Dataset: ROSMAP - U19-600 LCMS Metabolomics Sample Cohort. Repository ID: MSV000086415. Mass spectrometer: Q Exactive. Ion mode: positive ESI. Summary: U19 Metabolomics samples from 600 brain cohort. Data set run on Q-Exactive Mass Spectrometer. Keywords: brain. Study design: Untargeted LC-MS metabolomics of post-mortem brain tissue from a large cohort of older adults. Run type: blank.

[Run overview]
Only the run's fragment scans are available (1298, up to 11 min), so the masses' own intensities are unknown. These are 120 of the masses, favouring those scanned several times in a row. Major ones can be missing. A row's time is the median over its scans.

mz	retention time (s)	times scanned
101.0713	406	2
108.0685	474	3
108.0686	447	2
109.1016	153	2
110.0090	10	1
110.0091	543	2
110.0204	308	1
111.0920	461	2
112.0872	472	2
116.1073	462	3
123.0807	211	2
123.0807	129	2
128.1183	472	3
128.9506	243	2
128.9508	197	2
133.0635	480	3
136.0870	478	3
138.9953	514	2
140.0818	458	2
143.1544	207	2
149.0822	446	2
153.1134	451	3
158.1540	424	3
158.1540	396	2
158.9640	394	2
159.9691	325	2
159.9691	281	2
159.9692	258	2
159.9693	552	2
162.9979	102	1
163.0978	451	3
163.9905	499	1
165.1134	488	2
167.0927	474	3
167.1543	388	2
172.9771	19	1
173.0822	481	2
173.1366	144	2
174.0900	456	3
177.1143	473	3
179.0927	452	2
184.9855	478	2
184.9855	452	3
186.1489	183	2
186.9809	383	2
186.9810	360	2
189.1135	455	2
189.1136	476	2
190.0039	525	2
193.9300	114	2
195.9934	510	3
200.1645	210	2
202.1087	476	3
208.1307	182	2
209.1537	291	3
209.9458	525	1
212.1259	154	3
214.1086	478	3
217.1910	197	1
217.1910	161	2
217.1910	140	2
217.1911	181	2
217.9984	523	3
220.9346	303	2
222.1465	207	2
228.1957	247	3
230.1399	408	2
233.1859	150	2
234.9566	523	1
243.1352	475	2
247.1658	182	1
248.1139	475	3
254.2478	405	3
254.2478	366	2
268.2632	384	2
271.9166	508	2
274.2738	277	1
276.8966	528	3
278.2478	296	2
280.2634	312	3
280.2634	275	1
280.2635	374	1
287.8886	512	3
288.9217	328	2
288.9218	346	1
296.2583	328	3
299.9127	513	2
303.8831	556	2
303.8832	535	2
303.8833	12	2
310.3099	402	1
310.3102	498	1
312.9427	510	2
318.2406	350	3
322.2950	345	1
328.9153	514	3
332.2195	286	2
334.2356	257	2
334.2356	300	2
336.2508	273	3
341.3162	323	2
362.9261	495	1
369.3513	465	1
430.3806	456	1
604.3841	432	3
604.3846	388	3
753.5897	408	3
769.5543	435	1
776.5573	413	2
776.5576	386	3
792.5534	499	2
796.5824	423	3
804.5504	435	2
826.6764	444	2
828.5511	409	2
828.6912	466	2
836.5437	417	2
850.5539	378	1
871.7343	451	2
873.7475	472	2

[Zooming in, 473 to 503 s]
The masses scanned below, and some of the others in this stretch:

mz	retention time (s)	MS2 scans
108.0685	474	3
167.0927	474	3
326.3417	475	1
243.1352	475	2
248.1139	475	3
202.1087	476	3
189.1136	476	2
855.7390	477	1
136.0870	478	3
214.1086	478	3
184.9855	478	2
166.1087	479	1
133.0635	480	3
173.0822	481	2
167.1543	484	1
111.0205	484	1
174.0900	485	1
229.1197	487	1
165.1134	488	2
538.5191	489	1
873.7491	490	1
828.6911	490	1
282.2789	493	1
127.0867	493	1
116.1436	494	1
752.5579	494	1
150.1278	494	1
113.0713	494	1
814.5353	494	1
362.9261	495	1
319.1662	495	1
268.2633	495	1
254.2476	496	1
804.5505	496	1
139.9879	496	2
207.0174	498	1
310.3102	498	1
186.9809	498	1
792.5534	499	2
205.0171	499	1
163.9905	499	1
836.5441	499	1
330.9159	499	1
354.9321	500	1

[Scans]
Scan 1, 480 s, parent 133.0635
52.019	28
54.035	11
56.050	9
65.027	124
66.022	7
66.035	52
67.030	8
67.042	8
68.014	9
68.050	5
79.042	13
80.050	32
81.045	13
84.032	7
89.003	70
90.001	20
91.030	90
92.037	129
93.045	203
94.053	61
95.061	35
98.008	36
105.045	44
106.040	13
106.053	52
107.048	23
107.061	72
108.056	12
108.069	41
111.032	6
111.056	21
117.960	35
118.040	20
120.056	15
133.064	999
Losses from the precursor: HCN to 106.053. Low-mass fragments fit 120.056 C6H6N3+, 118.040 C6H4N3+, 106.040 C5H4N3+, 105.045 C6H5N2+, 93.045 C5H5N2+, 91.030 C5H3N2+, 81.045 C4H5N2+, 80.050 C5H6N+, 66.035 C4H4N+, 54.035 C3H4N+. No formula scored well. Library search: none.

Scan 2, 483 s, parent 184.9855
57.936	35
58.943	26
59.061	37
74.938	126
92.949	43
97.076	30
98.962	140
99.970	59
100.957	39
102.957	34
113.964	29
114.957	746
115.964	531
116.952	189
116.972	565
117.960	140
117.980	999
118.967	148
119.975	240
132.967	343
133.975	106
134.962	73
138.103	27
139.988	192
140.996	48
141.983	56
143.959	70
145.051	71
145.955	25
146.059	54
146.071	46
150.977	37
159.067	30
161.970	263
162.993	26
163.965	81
Reads as inorganic or metal-containing ion.

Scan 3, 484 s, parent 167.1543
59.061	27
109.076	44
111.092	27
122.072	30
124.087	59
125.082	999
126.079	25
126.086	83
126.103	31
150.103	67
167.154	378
Best ion formula, uncertain: C10H19N2+. The call may need more than this one scan. Some main peaks are unassigned, so the spectrum may be mixed.

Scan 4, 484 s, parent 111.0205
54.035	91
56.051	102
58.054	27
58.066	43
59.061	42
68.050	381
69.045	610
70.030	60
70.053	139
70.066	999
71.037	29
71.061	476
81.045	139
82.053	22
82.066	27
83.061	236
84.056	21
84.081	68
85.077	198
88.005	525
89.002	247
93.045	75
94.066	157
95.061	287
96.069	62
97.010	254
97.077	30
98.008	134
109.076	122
No formula scored well. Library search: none.

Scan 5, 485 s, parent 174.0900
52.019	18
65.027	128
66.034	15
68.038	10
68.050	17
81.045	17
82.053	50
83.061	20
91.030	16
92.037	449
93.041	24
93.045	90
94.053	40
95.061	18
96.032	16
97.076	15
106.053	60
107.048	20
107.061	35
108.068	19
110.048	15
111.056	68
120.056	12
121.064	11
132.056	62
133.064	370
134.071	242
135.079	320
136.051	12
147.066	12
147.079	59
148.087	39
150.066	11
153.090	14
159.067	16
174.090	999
Losses from the precursor: HCN to 147.079. Low-mass fragments fit 134.071 C7H8N3+, 132.056 C7H6N3+, 107.061 C6H7N2+. No formula scored well. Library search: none.

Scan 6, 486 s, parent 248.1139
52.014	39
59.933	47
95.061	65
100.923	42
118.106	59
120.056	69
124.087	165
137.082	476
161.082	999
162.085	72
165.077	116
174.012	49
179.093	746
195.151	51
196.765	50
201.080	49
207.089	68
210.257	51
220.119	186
Best ion formula, uncertain: C11H14N5O2+.
Peak assignments: 220.119 C10H14N5O+ loss of CO | 207.089 C9H11N4O2+ loss of C2H3N | 179.093 C8H11N4O+ loss of C3H3NO | 165.077 C7H9N4O+ loss of C4H5NO | 161.082 C8H9N4+ loss of C3H5NO2 | 137.082 C6H9N4+ | 124.087 C6H10N3+ | 120.056 C6H6N3+ | 95.061 C5H7N2+

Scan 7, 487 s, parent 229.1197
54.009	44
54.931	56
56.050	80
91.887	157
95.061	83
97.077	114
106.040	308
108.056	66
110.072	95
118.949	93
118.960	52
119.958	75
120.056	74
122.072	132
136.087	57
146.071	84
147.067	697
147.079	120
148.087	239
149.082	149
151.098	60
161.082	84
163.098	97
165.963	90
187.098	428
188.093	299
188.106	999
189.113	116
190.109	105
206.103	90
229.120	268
Best ion formula, uncertain: C11H13N6+. The call may need more than this one scan.
Peak assignments: 229.120 C11H13N6+ (precursor) | 189.113 C10H13N4+ loss of CN2 | 188.106 C10H12N4+• | 188.093 C9H10N5+ loss of C2H3N | 187.098 C10H11N4+ loss of CH2N2 | 163.098 C8H11N4+ loss of C3H2N2 | 161.082 C8H9N4+ loss of C3H4N2 | 151.098 C7H11N4+ loss of C4H2N2 | 149.082 C7H9N4+ loss of C4H4N2 | 148.087 C8H10N3+ loss of C3H3N3 | 147.079 C8H9N3+• | 147.067 C7H7N4+ loss of C4H6N2 | 146.071 C8H8N3+ loss of C3H5N3 | 136.087 C7H10N3+ loss of C4H3N3 | 122.072 C6H8N3+ | 120.056 C6H6N3+ | 110.072 C5H8N3+ | 108.056 C5H6N3+ | 106.040 C5H4N3+ | 97.077 C5H9N2+ | 95.061 C5H7N2+ | 56.050 C3H6N+

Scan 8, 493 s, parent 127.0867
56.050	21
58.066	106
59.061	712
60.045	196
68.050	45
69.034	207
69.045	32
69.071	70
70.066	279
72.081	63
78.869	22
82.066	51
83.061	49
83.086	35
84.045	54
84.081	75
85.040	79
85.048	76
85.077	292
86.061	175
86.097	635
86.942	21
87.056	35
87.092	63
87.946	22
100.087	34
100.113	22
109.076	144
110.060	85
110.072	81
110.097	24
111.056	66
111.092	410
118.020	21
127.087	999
Likely formula C6H10N2O ([M+H]+, ion C6H11N2O+).
Peak assignments: 127.087 C6H11N2O+ (precursor) | 111.056 C5H7N2O+ loss of CH4 | 110.060 C6H8NO+ loss of NH3 | 109.076 C6H9N2+ loss of H2O | 87.056 C3H7N2O+ loss of C3H4 | 86.061 C4H8NO+ loss of C2H3N | 85.077 C4H9N2+ loss of C2H2O | 85.040 C3H5N2O+ loss of C3H6 | 84.081 C5H10N+ loss of HNCO | 84.045 C4H6NO+ loss of C2H5N | 83.061 C4H7N2+ loss of C2H4O | 82.066 C5H8N+ loss of CH3NO | 72.081 C4H10N+ loss of C2HNO | 70.066 C4H8N+ loss of C2H3NO | 69.071 C5H9+ loss of CH2N2O | 69.045 C3H5N2+ loss of C3H6O | 69.034 C4H5O+ loss of C2H6N2 | 68.050 C4H6N+ loss of C2H5NO | 60.045 C2H6NO+ loss of C4H5N | 59.061 C2H7N2+ loss of C4H4O | 58.066 C3H8N+ loss of C3H3NO

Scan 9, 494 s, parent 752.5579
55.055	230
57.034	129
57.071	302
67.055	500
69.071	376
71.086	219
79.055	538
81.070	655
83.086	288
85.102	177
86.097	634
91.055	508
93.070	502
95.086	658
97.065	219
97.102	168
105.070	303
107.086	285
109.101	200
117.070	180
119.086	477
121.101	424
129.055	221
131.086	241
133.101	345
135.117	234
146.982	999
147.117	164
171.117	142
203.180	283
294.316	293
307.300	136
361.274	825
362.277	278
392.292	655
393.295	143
The ion is C43H79NO7P+. Class: Glycerophospholipids.
Peak assignments: 392.292 C20H43NO4P+ | 361.274 C23H37O3+ | 307.300 C21H39O+ | 294.316 C20H40N+ | 203.180 C15H23+ | 171.117 C13H15+ | 147.117 C11H15+ | 135.117 C10H15+ | 133.101 C10H13+ | 131.086 C10H11+ | 129.055 C6H9O3+ | 121.101 C9H13+ | 119.086 C9H11+ | 117.070 C9H9+ | 109.101 C8H13+ | 107.086 C8H11+ | 105.070 C8H9+ | 97.102 C7H13+ | 97.065 C6H9O+ | 95.086 C7H11+ | 93.070 C7H9+ | 91.055 C7H7+ | 86.097 C5H12N+ | 85.102 C6H13+ | 83.086 C6H11+ | 81.070 C6H9+ | 79.055 C6H7+ | 71.086 C5H11+ | 69.071 C5H9+ | 67.055 C5H7+ | 57.071 C4H9+ | 57.034 C3H5O+ | 55.055 C4H7+

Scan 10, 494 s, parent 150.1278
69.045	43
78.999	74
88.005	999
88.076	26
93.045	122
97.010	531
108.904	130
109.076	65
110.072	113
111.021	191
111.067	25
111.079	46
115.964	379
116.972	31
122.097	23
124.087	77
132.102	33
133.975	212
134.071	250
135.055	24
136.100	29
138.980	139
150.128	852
Best ion formula, uncertain: C10H16N+. The call may need more than this one scan. Some main peaks are unassigned, so the spectrum may be mixed.

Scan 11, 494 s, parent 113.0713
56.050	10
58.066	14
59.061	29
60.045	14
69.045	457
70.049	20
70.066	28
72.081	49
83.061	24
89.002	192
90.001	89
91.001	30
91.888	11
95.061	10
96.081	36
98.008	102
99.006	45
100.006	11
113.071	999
Likely formula C5H8N2O ([M+H]+, ion C5H9N2O+). This scan alone may not settle the call.
Peak assignments: 113.071 C5H9N2O+ (precursor) | 83.061 C4H7N2+ loss of CH2O | 70.066 C4H8N+ loss of HNCO | 69.045 C3H5N2+ loss of C2H4O | 59.061 C2H7N2+ loss of C3H2O

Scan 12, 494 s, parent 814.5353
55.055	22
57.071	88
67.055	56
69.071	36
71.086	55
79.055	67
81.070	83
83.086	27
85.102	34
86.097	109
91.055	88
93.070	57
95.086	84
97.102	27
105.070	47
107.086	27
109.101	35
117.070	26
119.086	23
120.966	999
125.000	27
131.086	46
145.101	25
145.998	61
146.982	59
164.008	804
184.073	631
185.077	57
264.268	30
Best ion formula, uncertain: C45H78NNaO8P+. Class: Glycerophospholipids.
Peak assignments: 164.008 C2H8NNaO4P+ | 146.982 C2H5NaO4P+ | 145.998 C2H6NNaO3P+ | 131.086 C10H11+ | 105.070 C8H9+ | 95.086 C7H11+ | 93.070 C7H9+ | 91.055 C7H7+ | 86.097 C5H12N+ | 81.070 C6H9+ | 79.055 C6H7+ | 71.086 C5H11+ | 67.055 C5H7+ | 57.071 C4H9+

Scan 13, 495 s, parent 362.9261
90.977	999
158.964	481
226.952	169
Reads as salt cluster ion.

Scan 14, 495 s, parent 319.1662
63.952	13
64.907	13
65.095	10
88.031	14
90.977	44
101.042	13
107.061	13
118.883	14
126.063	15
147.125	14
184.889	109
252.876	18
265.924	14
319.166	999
Low-mass fragments fit 147.125 C5H15N4O+, 107.061 C6H7N2+. No formula scored well. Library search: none.

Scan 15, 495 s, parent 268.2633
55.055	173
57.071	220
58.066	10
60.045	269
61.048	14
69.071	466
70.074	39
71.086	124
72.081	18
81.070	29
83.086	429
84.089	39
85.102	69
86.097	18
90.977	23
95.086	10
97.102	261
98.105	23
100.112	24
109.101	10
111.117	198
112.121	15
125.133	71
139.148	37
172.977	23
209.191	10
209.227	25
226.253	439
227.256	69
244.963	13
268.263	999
Best ion formula, uncertain: C17H34NO+.
Peak assignments: 268.263 C17H34NO+ (precursor) | 226.253 C15H32N+ loss of C2H2O | 209.227 C15H29+ loss of C2H5NO | 139.148 C10H19+ | 125.133 C9H17+ | 111.117 C8H15+ | 100.112 C6H14N+ | 97.102 C7H13+ | 85.102 C6H13+ | 83.086 C6H11+ | 81.070 C6H9+ | 71.086 C5H11+ | 69.071 C5H9+ | 60.045 C2H6NO+ | 57.071 C4H9+ | 55.055 C4H7+

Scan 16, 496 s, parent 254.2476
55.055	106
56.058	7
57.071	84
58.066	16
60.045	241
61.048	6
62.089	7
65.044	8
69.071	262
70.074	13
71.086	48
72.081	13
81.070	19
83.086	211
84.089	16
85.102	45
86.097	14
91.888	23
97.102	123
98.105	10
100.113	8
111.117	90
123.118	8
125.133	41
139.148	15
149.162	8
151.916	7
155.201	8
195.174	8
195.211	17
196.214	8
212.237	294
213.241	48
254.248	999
Likely formula C16H31NO ([M+H]+, ion C16H32NO+).
Peak assignments: 254.248 C16H32NO+ (precursor) | 212.237 C14H30N+ loss of C2H2O | 195.211 C14H27+ loss of C2H5NO | 139.148 C10H19+ | 125.133 C9H17+ | 111.117 C8H15+ | 97.102 C7H13+ | 86.097 C5H12N+ | 85.102 C6H13+ | 83.086 C6H11+ | 81.070 C6H9+ | 72.081 C4H10N+ | 71.086 C5H11+ | 69.071 C5H9+ | 60.045 C2H6NO+ | 58.066 C3H8N+ | 57.071 C4H9+ | 55.055 C4H7+

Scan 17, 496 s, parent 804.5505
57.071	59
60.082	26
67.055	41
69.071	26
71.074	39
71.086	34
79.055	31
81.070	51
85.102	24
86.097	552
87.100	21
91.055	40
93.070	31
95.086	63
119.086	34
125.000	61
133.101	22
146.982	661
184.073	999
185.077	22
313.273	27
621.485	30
Best ion formula, uncertain: C44H80NNaO8P+. Class: Glycerophospholipids.
Peak assignments: 146.982 C2H5NaO4P+ | 95.086 C7H11+ | 86.097 C5H12N+ | 81.070 C6H9+ | 67.055 C5H7+ | 57.071 C4H9+

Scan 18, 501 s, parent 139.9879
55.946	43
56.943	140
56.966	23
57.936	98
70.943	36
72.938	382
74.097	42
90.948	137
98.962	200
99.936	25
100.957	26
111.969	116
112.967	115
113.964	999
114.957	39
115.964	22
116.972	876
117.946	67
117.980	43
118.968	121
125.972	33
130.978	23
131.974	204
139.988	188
Reads as inorganic or metal-containing ion.

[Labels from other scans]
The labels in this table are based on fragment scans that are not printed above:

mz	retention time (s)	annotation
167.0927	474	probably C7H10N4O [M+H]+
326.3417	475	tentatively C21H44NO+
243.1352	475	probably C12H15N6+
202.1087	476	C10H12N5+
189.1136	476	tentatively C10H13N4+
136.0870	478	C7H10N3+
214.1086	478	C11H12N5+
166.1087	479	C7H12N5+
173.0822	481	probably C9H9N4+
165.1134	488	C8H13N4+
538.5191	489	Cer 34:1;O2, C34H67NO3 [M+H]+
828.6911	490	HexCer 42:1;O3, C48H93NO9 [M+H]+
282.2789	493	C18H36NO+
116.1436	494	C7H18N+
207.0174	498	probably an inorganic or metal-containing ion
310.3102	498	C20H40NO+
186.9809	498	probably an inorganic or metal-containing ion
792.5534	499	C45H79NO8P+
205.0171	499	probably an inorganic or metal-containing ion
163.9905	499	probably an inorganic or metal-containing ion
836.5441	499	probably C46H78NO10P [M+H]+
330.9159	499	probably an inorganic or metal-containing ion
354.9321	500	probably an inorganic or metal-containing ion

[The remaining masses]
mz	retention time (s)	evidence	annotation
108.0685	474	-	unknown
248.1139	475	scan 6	tentatively C11H14N5O2+
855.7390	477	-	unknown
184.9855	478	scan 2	probably an inorganic or metal-containing ion
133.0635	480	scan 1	unknown
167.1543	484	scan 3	tentatively C10H19N2+ (the spectrum may be mixed)
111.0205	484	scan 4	unknown
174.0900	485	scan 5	unknown
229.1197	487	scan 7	tentatively C11H13N6+
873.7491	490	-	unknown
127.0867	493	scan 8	probably C6H10N2O [M+H]+
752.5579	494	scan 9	C43H79NO7P+
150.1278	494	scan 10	tentatively C10H16N+ (the spectrum may be mixed)
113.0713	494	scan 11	probably C5H8N2O [M+H]+
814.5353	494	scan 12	tentatively C45H78NNaO8P+
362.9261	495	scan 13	probably a salt cluster ion
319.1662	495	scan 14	unknown
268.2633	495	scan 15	tentatively C17H34NO+
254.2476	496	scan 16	probably C16H31NO [M+H]+
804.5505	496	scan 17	tentatively C44H80NNaO8P+
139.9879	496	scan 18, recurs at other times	probably an inorganic or metal-containing ion (perhaps background, or a peak's tail)